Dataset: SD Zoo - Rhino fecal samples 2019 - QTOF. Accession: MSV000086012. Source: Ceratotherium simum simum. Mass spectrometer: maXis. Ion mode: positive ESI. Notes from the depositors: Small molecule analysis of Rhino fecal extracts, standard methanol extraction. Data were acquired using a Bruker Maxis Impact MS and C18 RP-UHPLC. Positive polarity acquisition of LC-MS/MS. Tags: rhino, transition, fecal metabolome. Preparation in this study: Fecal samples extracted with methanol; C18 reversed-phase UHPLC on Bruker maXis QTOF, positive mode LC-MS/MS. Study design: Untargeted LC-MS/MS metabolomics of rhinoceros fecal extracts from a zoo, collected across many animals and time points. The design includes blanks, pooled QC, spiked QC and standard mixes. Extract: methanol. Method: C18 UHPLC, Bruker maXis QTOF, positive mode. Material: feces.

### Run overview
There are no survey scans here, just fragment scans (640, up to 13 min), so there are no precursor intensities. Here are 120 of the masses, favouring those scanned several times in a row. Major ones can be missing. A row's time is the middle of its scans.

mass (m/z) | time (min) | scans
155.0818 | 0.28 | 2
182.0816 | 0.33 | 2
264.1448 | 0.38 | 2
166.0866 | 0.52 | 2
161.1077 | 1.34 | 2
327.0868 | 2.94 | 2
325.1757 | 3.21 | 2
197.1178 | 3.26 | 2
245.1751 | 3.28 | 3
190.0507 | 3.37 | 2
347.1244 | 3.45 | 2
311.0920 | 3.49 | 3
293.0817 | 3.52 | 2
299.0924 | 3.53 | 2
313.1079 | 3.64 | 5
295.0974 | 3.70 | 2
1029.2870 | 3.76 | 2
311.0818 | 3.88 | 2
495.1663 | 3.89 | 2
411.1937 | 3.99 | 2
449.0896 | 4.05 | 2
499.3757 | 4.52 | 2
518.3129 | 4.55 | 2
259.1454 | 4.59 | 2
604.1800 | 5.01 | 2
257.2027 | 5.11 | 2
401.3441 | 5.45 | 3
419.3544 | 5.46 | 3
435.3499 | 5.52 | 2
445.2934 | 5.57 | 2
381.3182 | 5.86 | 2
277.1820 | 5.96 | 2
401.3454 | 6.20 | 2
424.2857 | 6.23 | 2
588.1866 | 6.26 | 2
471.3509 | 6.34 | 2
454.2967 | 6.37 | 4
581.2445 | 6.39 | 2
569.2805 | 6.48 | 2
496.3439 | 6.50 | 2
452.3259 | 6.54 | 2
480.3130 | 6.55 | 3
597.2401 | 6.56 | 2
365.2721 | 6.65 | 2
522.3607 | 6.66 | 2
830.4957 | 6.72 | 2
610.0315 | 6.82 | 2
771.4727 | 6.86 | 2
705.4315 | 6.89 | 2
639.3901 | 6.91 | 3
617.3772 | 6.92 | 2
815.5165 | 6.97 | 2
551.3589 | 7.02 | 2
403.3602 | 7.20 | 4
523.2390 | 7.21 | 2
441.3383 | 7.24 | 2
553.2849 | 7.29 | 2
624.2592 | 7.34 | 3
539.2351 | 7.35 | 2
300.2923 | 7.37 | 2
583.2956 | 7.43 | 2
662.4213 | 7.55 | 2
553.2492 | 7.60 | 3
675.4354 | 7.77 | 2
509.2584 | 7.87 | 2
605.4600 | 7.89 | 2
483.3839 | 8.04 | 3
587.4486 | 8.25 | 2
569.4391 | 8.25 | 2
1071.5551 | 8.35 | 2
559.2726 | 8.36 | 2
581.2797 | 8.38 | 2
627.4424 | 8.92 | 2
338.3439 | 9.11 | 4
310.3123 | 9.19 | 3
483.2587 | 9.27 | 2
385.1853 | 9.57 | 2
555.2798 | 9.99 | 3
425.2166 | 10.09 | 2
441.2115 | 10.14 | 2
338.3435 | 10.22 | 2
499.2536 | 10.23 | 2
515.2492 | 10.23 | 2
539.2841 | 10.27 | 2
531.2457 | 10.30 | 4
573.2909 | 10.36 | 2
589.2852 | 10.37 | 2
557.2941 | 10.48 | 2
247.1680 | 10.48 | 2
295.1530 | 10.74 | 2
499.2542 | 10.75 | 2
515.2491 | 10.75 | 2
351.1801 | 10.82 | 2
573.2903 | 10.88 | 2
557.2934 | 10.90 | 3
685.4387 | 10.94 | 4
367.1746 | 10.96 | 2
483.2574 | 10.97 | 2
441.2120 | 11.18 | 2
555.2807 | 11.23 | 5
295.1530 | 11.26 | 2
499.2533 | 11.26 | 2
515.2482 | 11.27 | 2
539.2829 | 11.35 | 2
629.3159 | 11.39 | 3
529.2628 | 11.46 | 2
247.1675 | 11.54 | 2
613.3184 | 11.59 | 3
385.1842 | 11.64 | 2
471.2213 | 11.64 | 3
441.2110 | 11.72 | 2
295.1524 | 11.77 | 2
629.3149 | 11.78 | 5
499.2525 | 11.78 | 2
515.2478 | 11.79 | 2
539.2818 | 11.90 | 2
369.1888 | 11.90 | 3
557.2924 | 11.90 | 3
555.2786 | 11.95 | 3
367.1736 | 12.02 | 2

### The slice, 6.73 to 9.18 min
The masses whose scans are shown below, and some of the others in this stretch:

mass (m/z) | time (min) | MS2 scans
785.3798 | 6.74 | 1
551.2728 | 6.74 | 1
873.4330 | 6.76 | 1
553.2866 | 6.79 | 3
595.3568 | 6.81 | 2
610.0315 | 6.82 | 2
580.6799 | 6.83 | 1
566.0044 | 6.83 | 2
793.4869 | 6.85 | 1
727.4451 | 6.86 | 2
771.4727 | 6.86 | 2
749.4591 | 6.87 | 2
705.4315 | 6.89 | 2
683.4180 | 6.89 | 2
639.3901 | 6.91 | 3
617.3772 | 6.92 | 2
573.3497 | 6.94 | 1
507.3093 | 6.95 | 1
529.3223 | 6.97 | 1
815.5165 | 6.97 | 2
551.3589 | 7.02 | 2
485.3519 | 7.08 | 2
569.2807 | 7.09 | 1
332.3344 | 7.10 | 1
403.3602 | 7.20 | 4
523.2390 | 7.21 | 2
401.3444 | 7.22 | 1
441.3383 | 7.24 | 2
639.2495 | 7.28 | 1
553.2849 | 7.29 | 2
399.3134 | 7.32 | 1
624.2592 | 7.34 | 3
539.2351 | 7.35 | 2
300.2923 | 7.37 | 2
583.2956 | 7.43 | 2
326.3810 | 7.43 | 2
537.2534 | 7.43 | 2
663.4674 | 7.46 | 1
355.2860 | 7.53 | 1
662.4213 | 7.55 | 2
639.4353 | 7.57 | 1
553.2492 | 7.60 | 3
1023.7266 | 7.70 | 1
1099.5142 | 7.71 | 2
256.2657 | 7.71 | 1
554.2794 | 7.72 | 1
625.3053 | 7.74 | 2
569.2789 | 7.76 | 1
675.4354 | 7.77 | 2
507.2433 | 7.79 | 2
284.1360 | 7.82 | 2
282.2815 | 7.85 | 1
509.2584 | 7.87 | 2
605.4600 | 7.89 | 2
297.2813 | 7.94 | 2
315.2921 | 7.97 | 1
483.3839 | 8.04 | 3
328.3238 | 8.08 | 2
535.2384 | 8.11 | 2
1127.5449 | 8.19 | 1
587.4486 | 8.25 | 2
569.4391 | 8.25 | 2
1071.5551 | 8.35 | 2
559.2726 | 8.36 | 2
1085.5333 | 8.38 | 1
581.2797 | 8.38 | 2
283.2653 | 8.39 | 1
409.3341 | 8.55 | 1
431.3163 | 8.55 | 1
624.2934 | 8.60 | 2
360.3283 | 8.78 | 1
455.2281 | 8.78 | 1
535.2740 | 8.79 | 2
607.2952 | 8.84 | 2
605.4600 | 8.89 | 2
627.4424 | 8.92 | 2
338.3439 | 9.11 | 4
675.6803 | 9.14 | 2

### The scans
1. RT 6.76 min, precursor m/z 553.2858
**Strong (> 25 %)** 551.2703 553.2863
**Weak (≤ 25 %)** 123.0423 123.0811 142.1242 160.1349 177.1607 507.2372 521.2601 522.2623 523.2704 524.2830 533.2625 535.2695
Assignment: Best ion formula, uncertain: C30H42NaO8+. A better scan would help confirm this.

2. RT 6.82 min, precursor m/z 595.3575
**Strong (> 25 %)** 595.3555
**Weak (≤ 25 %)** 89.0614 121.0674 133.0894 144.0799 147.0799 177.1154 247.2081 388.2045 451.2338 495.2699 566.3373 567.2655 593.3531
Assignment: Fragments with one fitting formula: 89.0614 C4H9O2+. Possible markers: 89.0614 (polyethylene glycol unit). Formula: undetermined. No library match.

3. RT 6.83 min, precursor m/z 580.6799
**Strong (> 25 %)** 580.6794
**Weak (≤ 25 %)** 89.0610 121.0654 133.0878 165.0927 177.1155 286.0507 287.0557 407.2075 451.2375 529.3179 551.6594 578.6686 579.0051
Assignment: Fragments with one fitting formula: 89.0610 C4H9O2+. Possible markers: 89.0610 (polyethylene glycol unit). Formula: undetermined. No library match.

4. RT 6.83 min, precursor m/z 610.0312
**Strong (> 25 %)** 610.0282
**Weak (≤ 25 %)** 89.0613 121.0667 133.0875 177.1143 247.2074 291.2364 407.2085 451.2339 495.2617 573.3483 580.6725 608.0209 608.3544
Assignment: Fragments with one fitting formula: 89.0613 C4H9O2+. Possible markers: 89.0613 (polyethylene glycol unit). Formula: undetermined. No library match.

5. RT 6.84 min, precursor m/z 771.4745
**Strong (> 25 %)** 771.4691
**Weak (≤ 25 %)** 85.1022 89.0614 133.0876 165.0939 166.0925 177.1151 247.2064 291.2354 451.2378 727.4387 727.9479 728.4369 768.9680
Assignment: Fragments with one fitting formula: 89.0614 C4H9O2+, 85.1022 C6H13+. Possible markers: 89.0614 (polyethylene glycol unit). Formula: undetermined. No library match.

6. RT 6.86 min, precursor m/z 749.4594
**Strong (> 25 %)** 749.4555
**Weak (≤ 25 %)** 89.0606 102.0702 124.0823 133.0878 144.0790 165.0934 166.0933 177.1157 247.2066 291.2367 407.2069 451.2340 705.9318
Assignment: Best ion formula, uncertain: C34H69O17+. A better scan would help confirm this. Estimated probability 0.73.
Peaks:
- m/z 89.0606 C4H9O2+
- m/z 133.0878 C6H13O3+
- m/z 165.0934 C10H13O2+
- m/z 247.2066 C17H27O+
- m/z 291.2367 C19H31O2+
- m/z 749.4555 C34H69O17+ (precursor)

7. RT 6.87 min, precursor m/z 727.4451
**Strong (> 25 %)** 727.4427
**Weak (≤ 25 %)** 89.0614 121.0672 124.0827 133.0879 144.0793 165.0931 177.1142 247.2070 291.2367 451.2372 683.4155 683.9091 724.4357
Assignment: Fragments with one fitting formula: 89.0614 C4H9O2+. Possible markers: 89.0614 (polyethylene glycol unit). Formula: undetermined. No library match.

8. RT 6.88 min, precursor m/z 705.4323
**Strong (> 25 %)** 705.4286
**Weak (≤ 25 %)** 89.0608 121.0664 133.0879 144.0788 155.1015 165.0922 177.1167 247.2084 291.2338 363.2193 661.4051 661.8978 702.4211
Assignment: Best ion formula, uncertain: C32H65O16+. A better scan would help confirm this. Estimated probability 0.75.
Peaks:
- m/z 89.0608 C4H9O2+
- m/z 121.0664 C8H9O+
- m/z 133.0879 C6H13O3+
- m/z 165.0922 C10H13O2+
- m/z 247.2084 C17H27O+
- m/z 291.2338 C19H31O2+
- m/z 363.2193 C21H31O5+
- m/z 661.4051 C30H61O15+
- m/z 705.4286 C32H65O16+ (precursor)

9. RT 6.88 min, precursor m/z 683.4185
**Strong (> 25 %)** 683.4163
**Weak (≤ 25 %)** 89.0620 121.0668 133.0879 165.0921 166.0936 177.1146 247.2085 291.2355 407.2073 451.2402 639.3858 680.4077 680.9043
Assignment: Fragments with one fitting formula: 89.0620 C4H9O2+. Possible markers: 89.0620 (polyethylene glycol unit). Formula: undetermined. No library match.

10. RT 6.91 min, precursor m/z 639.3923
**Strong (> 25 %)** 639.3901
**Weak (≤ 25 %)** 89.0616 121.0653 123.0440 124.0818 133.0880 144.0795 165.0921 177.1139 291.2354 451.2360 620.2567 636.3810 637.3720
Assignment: Fragments with one fitting formula: 89.0616 C4H9O2+. Possible markers: 89.0616 (polyethylene glycol unit). Formula: undetermined. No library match.

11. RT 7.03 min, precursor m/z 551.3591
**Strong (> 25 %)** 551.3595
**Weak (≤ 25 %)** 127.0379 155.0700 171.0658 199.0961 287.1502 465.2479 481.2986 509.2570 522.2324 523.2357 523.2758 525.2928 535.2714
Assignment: Ion C29H52NaO8+, likely [M+Na]+ of C29H52O8; structure open. Estimated probability 0.97.
Possible structures for C29H52O8 [M+Na]+ (probability):
- CCCCCCC(C)(C)c1ccc(OCCOCCOCCOCCOCCOCCOCCO)cc1, p=0.44
- CCC(C)(C)CC(C)(C)c1ccc(OCCOCCOCCOCCOCCOCCOCCO)cc1 (in silico), p=0.03
- other, p=0.53
Peaks:
- m/z 127.0379 C4H8NaO3+
- m/z 465.2479 C23H38NaO8+
- m/z 551.3595 C29H52NaO8+ (precursor)

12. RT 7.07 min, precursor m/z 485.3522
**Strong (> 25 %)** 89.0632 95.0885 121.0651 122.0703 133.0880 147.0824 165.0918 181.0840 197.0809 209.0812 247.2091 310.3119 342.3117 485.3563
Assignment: Best ion formula, uncertain: C27H49O7+. Estimated probability 0.53.
Possible structures for C27H48O7 [M+H]+ (probability):
- CCCCCCCCCc1ccc(OCCOCCOCCOCCOCCOCCO)cc1, p=0.40
- other, p=0.60
Peaks:
- m/z 121.0651 C8H9O+
- m/z 147.0824 C10H11O+
- m/z 165.0918 C10H13O2+
- m/z 247.2091 C17H27O+

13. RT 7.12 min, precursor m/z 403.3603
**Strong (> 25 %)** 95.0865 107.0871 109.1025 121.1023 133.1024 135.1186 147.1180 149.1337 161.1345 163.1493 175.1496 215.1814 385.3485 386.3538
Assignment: Ion formula C27H47O2+; adduct and structure open. Estimated probability 1.00.
Possible structures (probability):
- CC(CO)CCCC(C)C1CCC2C3CCC4CC(O)CCC4(C)C3CC(O)C12C as [M+H-H2O]+ (in silico), p=0.06
- 26-hydroxycholesterol, CC(CO)CCCC(C)C1CCC2C3CC=C4CC(O)CCC4(C)C3CCC12C as [M+H]+, p=0.04
- CC(CO)CCCC(C)C1CCC2C3CC(O)C4CC(O)CCC4(C)C3CCC12C as [M+H-H2O]+, p=0.04
- other, p=0.86
Peaks:
- m/z 95.0865 C7H11+
- m/z 107.0871 C8H11+
- m/z 109.1025 C8H13+
- m/z 121.1023 C9H13+
- m/z 133.1024 C10H13+
- m/z 135.1186 C10H15+
- m/z 147.1180 C11H15+
- m/z 149.1337 C11H17+
- m/z 161.1345 C12H17+
- m/z 163.1493 C12H19+
- m/z 175.1496 C13H19+
- m/z 215.1814 C16H23+
- m/z 385.3485 C27H45O+

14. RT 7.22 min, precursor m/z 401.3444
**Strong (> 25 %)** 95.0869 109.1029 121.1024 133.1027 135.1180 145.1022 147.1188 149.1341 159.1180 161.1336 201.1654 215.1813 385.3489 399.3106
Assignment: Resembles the [M+H-H2O]+ spectrum of 5beta-Cholestane-3alpha,7alpha,26-triol (CC(CO)CCCC(C)C1CCC2C3C(O)CC4CC(O)CCC4(C)C3CCC12C, m/z 403.3571); the precursor differs by -H2. (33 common, 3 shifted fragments) Ion formula C27H45O2+. The formula is firmer than the structure.
Peaks:
- m/z 95.0869 C7H11+
- m/z 109.1029 C8H13+
- m/z 121.1024 C9H13+
- m/z 133.1027 C10H13+
- m/z 135.1180 C10H15+
- m/z 145.1022 C11H13+
- m/z 147.1188 C11H15+
- m/z 149.1341 C11H17+
- m/z 159.1180 C12H15+
- m/z 161.1336 C12H17+
- m/z 201.1654 C15H21+
- m/z 215.1813 C16H23+

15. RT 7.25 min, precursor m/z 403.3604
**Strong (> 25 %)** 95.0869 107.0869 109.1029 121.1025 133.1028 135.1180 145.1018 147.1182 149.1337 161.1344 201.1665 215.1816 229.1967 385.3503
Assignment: Ion formula C27H47O2+; adduct and structure open. Estimated probability 1.00. Likely class: Steroids and steroid derivatives.
Possible structures (probability):
- CC(CO)CCCC(C)C1CCC2C3CCC4CC(O)CCC4(C)C3CC(O)C12C as [M+H-H2O]+ (in silico), p=0.06
- 26-hydroxycholesterol, CC(CO)CCCC(C)C1CCC2C3CC=C4CC(O)CCC4(C)C3CCC12C as [M+H]+, p=0.04
- CC(CO)CCCC(C)C1CCC2C3CC(O)C4CC(O)CCC4(C)C3CCC12C as [M+H-H2O]+, p=0.04
- other, p=0.86
Peaks:
- m/z 95.0869 C7H11+
- m/z 107.0869 C8H11+
- m/z 109.1029 C8H13+
- m/z 121.1025 C9H13+
- m/z 133.1028 C10H13+
- m/z 135.1180 C10H15+
- m/z 145.1018 C11H13+
- m/z 147.1182 C11H15+
- m/z 149.1337 C11H17+
- m/z 161.1344 C12H17+
- m/z 201.1665 C15H21+
- m/z 215.1816 C16H23+
- m/z 229.1967 C17H25+
- m/z 385.3503 C27H45O+

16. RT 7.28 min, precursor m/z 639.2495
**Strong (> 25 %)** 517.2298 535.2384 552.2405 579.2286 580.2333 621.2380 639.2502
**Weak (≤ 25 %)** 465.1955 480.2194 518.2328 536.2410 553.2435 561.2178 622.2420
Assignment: Ion C35H35N4O8+, likely [M+H]+ of C35H34N4O8; structure open. Estimated probability 0.96.
Peaks:
- m/z 561.2178 C33H29N4O5+
- m/z 579.2286 C33H31N4O6+
- m/z 621.2380 C35H33N4O7+
- m/z 639.2502 C35H35N4O8+ (precursor)

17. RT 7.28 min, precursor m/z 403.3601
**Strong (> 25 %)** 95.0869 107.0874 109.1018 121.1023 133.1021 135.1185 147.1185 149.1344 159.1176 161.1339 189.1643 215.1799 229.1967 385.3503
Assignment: Ion formula C27H47O2+; adduct and structure open. Estimated probability 1.00.
Possible structures (probability):
- CC(CO)CCCC(C)C1CCC2C3CCC4CC(O)CCC4(C)C3CC(O)C12C as [M+H-H2O]+ (in silico), p=0.06
- 26-hydroxycholesterol, CC(CO)CCCC(C)C1CCC2C3CC=C4CC(O)CCC4(C)C3CCC12C as [M+H]+, p=0.04
- CC(CO)CCCC(C)C1CCC2C3CC(O)C4CC(O)CCC4(C)C3CCC12C as [M+H-H2O]+, p=0.04
- other, p=0.86
Peaks:
- m/z 95.0869 C7H11+
- m/z 107.0874 C8H11+
- m/z 109.1018 C8H13+
- m/z 121.1023 C9H13+
- m/z 133.1021 C10H13+
- m/z 135.1185 C10H15+
- m/z 147.1185 C11H15+
- m/z 149.1344 C11H17+
- m/z 159.1176 C12H15+
- m/z 161.1339 C12H17+
- m/z 189.1643 C14H21+
- m/z 215.1799 C16H23+
- m/z 229.1967 C17H25+
- m/z 385.3503 C27H45O+

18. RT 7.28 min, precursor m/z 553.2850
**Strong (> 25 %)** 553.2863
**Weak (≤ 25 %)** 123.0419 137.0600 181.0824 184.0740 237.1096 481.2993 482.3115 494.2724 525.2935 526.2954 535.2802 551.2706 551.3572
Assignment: Neutral losses: CO to 525.2935. Formula: undetermined. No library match.

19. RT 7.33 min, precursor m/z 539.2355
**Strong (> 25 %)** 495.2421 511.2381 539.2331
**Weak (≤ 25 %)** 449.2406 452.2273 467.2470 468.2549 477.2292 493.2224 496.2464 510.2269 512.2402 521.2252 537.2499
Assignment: Best ion formula, uncertain: C31H31N4O5+. Estimated probability 0.53.
Peaks:
- m/z 449.2406 C29H29N4O+
- m/z 452.2273 C30H30NO3+
- m/z 467.2470 C29H31N4O2+
- m/z 477.2292 C30H29N4O2+
- m/z 493.2224 C30H29N4O3+
- m/z 495.2421 C30H31N4O3+
- m/z 511.2381 C30H31N4O4+
- m/z 521.2252 C31H29N4O4+
- m/z 539.2331 C31H31N4O5+ (precursor)

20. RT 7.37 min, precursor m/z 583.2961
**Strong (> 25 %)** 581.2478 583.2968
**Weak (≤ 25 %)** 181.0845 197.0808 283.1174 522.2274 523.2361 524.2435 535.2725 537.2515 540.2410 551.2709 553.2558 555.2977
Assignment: Neutral losses: CO to 555.2977, CH4O to 551.2709, C2H6O to 537.2515. Formula: undetermined. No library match.

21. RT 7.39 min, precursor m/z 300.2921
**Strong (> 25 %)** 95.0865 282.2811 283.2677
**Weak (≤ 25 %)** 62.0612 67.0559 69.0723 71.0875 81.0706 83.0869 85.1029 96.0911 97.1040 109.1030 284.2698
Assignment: [M+H]+ of C18H37NO2. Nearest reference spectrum Palmitoylethanolamide, CCCCCCCCCCCCCCCC(=O)NCCO; the fit is partial, so an isomer is as likely. Chain isomers are possible.
Peaks:
- m/z 62.0612 C2H8NO+
- m/z 71.0875 C5H11+
- m/z 85.1029 C6H13+
- m/z 282.2811 C18H36NO+
- m/z 283.2677 C18H35O2+

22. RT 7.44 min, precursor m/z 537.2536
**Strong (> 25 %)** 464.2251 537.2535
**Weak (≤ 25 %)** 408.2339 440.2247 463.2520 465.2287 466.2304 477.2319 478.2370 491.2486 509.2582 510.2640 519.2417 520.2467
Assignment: Ion C32H33N4O4+, likely [M+H]+ of C32H32N4O4; structure open. Estimated probability 0.81.
Possible structures for C32H32N4O4 [M+H]+ (probability):
- C=Cc1c(C)c2cc3nc(cc4[nH]c(cc5nc(cc1[nH]2)C(C)=C5CC)c(C)c4C(=O)O)C(CCC(=O)O)=C3C, p=0.10
- CCC1=C(C)C2=CC3=NC(=CC4=NC(=CC5=NC(=CC1=N2)C(C)=C5)C(C)=C4CCC(=O)O)C(CCC(=O)O)=C3C, p=0.06
- other, p=0.84
Peaks:
- m/z 440.2247 C29H30NO3+
- m/z 463.2520 C30H31N4O+
- m/z 464.2251 C31H30NO3+
- m/z 477.2319 C30H29N4O2+
- m/z 491.2486 C31H31N4O2+
- m/z 509.2582 C31H33N4O3+
- m/z 519.2417 C32H31N4O3+
- m/z 537.2535 C32H33N4O4+ (precursor)

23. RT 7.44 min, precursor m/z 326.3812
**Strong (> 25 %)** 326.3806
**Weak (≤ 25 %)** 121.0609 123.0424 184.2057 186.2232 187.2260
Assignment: Didecyl-dimethylammonium, CCCCCCCCCC[N+](C)(C)CCCCCCCCCC or a close isomer (C22H48N, [M]+). Estimated probability 0.96. Likely class: Organonitrogen compounds.
Peaks:
- m/z 184.2057 C12H26N+
- m/z 186.2232 C12H28N+
- m/z 326.3806 C22H48N+ (precursor)

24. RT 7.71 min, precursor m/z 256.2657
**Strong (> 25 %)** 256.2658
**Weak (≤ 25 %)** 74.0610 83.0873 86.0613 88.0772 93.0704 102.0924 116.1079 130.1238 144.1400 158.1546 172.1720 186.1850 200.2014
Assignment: Level 3: C16H33NO | [M+H]+ | Palmitamide or isomer | CCCCCCCCCCCCCCCC(N)=O Shorthand FA 16:0 amide. Chain isomers are possible.
Peaks:
- m/z 74.0610 C3H8NO+
- m/z 83.0873 C6H11+
- m/z 86.0613 C4H8NO+
- m/z 88.0772 C4H10NO+
- m/z 102.0924 C5H12NO+
- m/z 116.1079 C6H14NO+
- m/z 130.1238 C7H16NO+
- m/z 144.1400 C8H18NO+
- m/z 158.1546 C9H20NO+
- m/z 172.1720 C10H22NO+
- m/z 186.1850 C11H24NO+
- m/z 256.2658 C16H34NO+ (precursor)

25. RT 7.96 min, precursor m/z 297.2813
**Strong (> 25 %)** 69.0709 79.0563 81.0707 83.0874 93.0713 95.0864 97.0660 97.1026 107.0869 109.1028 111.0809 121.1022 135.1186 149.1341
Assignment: Tentatively the lipid FA 18:1 methyl ester (C19H36O2, [M+H]+). Estimated probability 0.55.
Peaks:
- m/z 69.0709 C5H9+
- m/z 79.0563 C6H7+
- m/z 81.0707 C6H9+
- m/z 83.0874 C6H11+
- m/z 93.0713 C7H9+
- m/z 95.0864 C7H11+
- m/z 97.0660 C6H9O+
- m/z 97.1026 C7H13+
- m/z 107.0869 C8H11+
- m/z 109.1028 C8H13+
- m/z 111.0809 C7H11O+
- m/z 121.1022 C9H13+
- m/z 135.1186 C10H15+
- m/z 149.1341 C11H17+

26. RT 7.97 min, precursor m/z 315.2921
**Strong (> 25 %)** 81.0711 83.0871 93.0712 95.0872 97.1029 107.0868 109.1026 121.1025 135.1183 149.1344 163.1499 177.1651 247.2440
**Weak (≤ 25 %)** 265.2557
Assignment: Ion C19H39O3+, likely [M+H]+ of C19H38O3; structure open. Estimated probability 0.90.
Peaks:
- m/z 81.0711 C6H9+
- m/z 83.0871 C6H11+
- m/z 93.0712 C7H9+
- m/z 95.0872 C7H11+
- m/z 97.1029 C7H13+
- m/z 107.0868 C8H11+
- m/z 109.1026 C8H13+
- m/z 121.1025 C9H13+
- m/z 135.1183 C10H15+
- m/z 149.1344 C11H17+
- m/z 163.1499 C12H19+
- m/z 247.2440 C18H31+
- m/z 265.2557 C18H33O+

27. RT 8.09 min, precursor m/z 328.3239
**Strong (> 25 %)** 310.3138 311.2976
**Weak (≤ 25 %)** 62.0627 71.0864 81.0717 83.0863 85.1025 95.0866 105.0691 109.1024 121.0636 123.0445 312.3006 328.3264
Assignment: Tentatively NAE 18:0, CCCCCCCCCCCCCCCCCC(=O)NCCO or a related isomer (C20H41NO2, [M+H]+). Estimated probability 0.63.
Possible structures for C20H41NO2 [M+H]+ (probability):
- NAE 18:0, CCCCCCCCCCCCCCCCCC(=O)NCCO, p=0.36
- other, p=0.64
Peaks:
- m/z 71.0864 C5H11+
- m/z 81.0717 C6H9+
- m/z 83.0863 C6H11+
- m/z 85.1025 C6H13+
- m/z 95.0866 C7H11+
- m/z 105.0691 C8H9+
- m/z 109.1024 C8H13+
- m/z 310.3138 C20H40NO+
- m/z 311.2976 C20H39O2+
- m/z 328.3264 C20H42NO2+ (precursor)

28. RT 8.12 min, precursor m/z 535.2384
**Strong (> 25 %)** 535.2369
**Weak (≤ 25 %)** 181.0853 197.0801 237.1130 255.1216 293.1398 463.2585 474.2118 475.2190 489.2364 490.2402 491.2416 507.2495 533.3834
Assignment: Neutral losses: CH2O2 to 489.2364, C2H4O2 to 475.2190. Formula: undetermined. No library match.

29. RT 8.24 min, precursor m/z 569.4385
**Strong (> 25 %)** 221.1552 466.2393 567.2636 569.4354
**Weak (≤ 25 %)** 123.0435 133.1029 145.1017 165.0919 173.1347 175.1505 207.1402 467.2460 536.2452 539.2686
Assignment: Ion formula C40H57O2+; adduct and structure open. Estimated probability 0.90.
Peaks:
- m/z 133.1029 C10H13+
- m/z 145.1017 C11H13+
- m/z 165.0919 C10H13O2+
- m/z 173.1347 C13H17+
- m/z 175.1505 C13H19+
- m/z 207.1402 C13H19O2+
- m/z 221.1552 C14H21O2+
- m/z 569.4354 C40H57O2+ (precursor)

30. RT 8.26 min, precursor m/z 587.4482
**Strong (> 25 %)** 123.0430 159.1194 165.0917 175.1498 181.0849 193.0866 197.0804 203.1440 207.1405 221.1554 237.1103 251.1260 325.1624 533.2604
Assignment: Best ion formula, uncertain: C40H59O3+. Another ion of the same compound would help confirm this.

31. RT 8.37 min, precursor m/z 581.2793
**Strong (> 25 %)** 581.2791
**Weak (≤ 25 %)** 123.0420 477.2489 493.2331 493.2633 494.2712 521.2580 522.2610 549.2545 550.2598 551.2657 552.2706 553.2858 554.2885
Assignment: Neutral losses: CO to 553.2858, CH2O to 551.2657, CH4O to 549.2545, C2H4O2 to 521.2580. Formula: undetermined. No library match.

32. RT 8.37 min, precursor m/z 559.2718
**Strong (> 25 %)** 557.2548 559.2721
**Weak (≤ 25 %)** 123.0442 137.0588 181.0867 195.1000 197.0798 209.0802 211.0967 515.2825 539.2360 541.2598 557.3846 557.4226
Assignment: Best ion formula, uncertain: C33H36N4NaO3+. A better scan would help confirm this. Estimated probability 0.76.
Peaks:
- m/z 195.1000 C9H16NaO3+
- m/z 211.0967 C10H12N4Na+
- m/z 515.2825 C32H36N4NaO+
- m/z 541.2598 C33H34N4NaO2+
- m/z 559.2721 C33H36N4NaO3+ (precursor)

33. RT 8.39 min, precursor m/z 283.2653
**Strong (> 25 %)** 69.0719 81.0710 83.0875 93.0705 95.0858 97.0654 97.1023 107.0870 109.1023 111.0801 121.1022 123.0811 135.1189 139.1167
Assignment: Ion C18H35O2+, likely [M+H]+ of C18H34O2; structure open. Estimated probability 0.83.
Peaks:
- m/z 69.0719 C5H9+
- m/z 81.0710 C6H9+
- m/z 83.0875 C6H11+
- m/z 93.0705 C7H9+
- m/z 95.0858 C7H11+
- m/z 97.0654 C6H9O+
- m/z 97.1023 C7H13+
- m/z 107.0870 C8H11+
- m/z 109.1023 C8H13+
- m/z 111.0801 C7H11O+
- m/z 121.1022 C9H13+
- m/z 123.0811 C8H11O+
- m/z 135.1189 C10H15+

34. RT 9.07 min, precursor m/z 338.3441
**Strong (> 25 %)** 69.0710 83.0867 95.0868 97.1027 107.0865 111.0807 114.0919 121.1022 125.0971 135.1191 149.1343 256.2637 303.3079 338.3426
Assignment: Ion formula C22H44NO+; adduct and structure open. Estimated probability 1.00.
Peaks:
- m/z 69.0710 C5H9+
- m/z 83.0867 C6H11+
- m/z 95.0868 C7H11+
- m/z 97.1027 C7H13+
- m/z 107.0865 C8H11+
- m/z 111.0807 C7H11O+
- m/z 114.0919 C6H12NO+
- m/z 121.1022 C9H13+
- m/z 125.0971 C8H13O+
- m/z 135.1191 C10H15+
- m/z 149.1343 C11H17+
- m/z 256.2637 C16H34NO+
- m/z 303.3079 C22H39+
- m/z 338.3426 C22H44NO+ (precursor)

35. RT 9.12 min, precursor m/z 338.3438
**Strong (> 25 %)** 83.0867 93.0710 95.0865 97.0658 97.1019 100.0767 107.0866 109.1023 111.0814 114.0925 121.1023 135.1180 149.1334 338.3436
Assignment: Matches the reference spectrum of FA 22:1 amide: C22H43NO, ion [M+H]+.
Peaks:
- m/z 83.0867 C6H11+
- m/z 93.0710 C7H9+
- m/z 95.0865 C7H11+
- m/z 97.0658 C6H9O+
- m/z 97.1019 C7H13+
- m/z 100.0767 C5H10NO+
- m/z 107.0866 C8H11+
- m/z 109.1023 C8H13+
- m/z 111.0814 C7H11O+
- m/z 114.0925 C6H12NO+
- m/z 121.1023 C9H13+
- m/z 135.1180 C10H15+
- m/z 149.1334 C11H17+
- m/z 338.3436 C22H44NO+ (precursor)

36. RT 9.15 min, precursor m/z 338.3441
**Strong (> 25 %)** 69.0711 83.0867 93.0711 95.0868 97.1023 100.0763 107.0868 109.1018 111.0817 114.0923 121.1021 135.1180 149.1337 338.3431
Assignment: Ion formula C22H44NO+; adduct and structure open. Estimated probability 1.00.
Peaks:
- m/z 69.0711 C5H9+
- m/z 83.0867 C6H11+
- m/z 93.0711 C7H9+
- m/z 95.0868 C7H11+
- m/z 97.1023 C7H13+
- m/z 100.0763 C5H10NO+
- m/z 107.0868 C8H11+
- m/z 109.1018 C8H13+
- m/z 111.0817 C7H11O+
- m/z 114.0923 C6H12NO+
- m/z 121.1021 C9H13+
- m/z 135.1180 C10H15+
- m/z 149.1337 C11H17+
- m/z 338.3431 C22H44NO+ (precursor)

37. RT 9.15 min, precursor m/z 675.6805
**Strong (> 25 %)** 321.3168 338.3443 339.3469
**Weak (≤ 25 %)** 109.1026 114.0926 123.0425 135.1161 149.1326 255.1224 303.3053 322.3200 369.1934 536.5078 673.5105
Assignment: Appears at about the same time as scan 35, and the two masses fit one molecule, C22H43NO, as [M+H]+ there and [2M+H]+ here. The ion is then C44H87N2O2+.
Peaks:
- m/z 109.1026 C8H13+
- m/z 114.0926 C6H12NO+
- m/z 135.1161 C10H15+
- m/z 149.1326 C11H17+
- m/z 321.3168 C22H41O+
- m/z 338.3443 C22H44NO+

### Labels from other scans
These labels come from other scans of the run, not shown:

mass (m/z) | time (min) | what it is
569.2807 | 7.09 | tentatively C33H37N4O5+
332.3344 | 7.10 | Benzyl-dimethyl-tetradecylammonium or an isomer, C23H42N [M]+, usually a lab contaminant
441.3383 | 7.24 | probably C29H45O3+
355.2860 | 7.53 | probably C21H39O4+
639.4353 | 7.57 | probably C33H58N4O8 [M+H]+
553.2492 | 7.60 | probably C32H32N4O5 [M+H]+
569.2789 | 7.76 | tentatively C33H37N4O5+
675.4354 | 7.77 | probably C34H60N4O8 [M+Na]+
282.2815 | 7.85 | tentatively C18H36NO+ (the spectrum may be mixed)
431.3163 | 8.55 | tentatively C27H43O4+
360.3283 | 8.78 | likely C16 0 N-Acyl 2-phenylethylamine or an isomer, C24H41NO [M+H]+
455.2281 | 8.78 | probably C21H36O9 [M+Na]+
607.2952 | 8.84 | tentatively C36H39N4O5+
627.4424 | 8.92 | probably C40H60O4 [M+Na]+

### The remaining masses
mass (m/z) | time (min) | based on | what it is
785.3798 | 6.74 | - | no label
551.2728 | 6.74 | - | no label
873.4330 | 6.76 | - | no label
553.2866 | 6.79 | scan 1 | tentatively C30H42NaO8+
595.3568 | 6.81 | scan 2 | no label
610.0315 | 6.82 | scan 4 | no label
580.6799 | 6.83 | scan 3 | no label
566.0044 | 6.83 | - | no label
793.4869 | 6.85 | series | probably a PEG-type polymer or detergent, one of a series 44.026 Da apart in neutral mass
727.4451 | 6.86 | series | probably a PEG-type polymer or detergent, one of a series 44.026 Da apart in neutral mass
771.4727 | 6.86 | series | probably a PEG-type polymer or detergent, one of a series 44.026 Da apart in neutral mass
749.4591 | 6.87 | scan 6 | tentatively C34H69O17+, in a PEG-type series, so probably a contaminant
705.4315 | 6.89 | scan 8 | tentatively C32H65O16+, in a PEG-type series, so probably a contaminant
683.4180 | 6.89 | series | probably a PEG-type polymer or detergent, one of a series 44.026 Da apart in neutral mass
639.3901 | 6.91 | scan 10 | no label
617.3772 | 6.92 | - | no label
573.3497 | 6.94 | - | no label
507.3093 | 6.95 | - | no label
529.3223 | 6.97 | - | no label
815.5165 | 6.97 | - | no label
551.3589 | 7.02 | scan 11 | probably C29H52O8 [M+Na]+
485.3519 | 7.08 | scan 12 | tentatively C27H49O7+
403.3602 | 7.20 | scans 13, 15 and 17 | C27H47O2+
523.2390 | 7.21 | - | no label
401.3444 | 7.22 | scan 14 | C27H45O2+
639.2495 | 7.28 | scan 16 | probably C35H34N4O8 [M+H]+
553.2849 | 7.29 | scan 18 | no label
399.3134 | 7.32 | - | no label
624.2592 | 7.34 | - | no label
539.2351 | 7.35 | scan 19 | tentatively C31H31N4O5+
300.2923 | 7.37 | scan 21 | tentatively Palmitoylethanolamide or an isomer, C18H37NO2 [M+H]+
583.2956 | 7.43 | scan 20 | no label
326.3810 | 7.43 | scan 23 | Didecyl-dimethylammonium or an isomer, C22H48N [M]+, usually a lab contaminant
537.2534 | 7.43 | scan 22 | probably C32H32N4O4 [M+H]+
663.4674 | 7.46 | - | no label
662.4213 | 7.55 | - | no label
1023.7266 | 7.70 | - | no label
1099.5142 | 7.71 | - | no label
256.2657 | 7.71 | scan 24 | tentatively Palmitamide or an isomer, C16H33NO [M+H]+, usually a lab contaminant
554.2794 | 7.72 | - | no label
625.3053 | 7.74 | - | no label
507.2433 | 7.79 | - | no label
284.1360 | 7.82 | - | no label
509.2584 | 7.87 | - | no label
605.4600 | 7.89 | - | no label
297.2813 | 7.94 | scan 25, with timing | tentatively FA 18:1 methyl ester, C19H36O2 [M+H]+, though it may just be [M+H-H2O]+ of the molecule that gives 315.2921 (C19H38O3)
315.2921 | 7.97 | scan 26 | probably C19H38O3 [M+H]+
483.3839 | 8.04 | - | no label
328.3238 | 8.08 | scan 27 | tentatively NAE 18:0 or an isomer, C20H41NO2 [M+H]+
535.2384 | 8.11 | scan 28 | no label
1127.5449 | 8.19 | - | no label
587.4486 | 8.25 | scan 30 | tentatively C40H59O3+
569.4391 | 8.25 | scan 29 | C40H57O2+
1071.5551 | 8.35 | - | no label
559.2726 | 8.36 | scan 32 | tentatively C33H36N4NaO3+
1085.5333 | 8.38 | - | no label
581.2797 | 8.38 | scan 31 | no label
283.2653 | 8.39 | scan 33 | probably C18H34O2 [M+H]+
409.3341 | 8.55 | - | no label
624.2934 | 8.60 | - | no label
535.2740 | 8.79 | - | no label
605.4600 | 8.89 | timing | probably [M+H]+ of the molecule that gives 627.4424 (C40H60O4)
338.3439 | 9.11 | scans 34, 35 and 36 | putatively FA 22:1 amide, C22H43NO [M+H]+, usually a lab contaminant
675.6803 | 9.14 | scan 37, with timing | probably [2M+H]+ of the molecule that gives 338.3439 (putatively FA 22:1 amide), usually a lab contaminant

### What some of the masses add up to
- At 8.92 min, 2 masses probably come from one molecule, C40H60O4: 627.4424 [M+Na]+ and 605.4600 [M+H]+.
- At 9.11 min, 2 masses probably come from one molecule, putatively FA 22:1 amide (C22H43NO), usually a lab contaminant: 338.3439 [M+H]+ and 675.6803 [2M+H]+.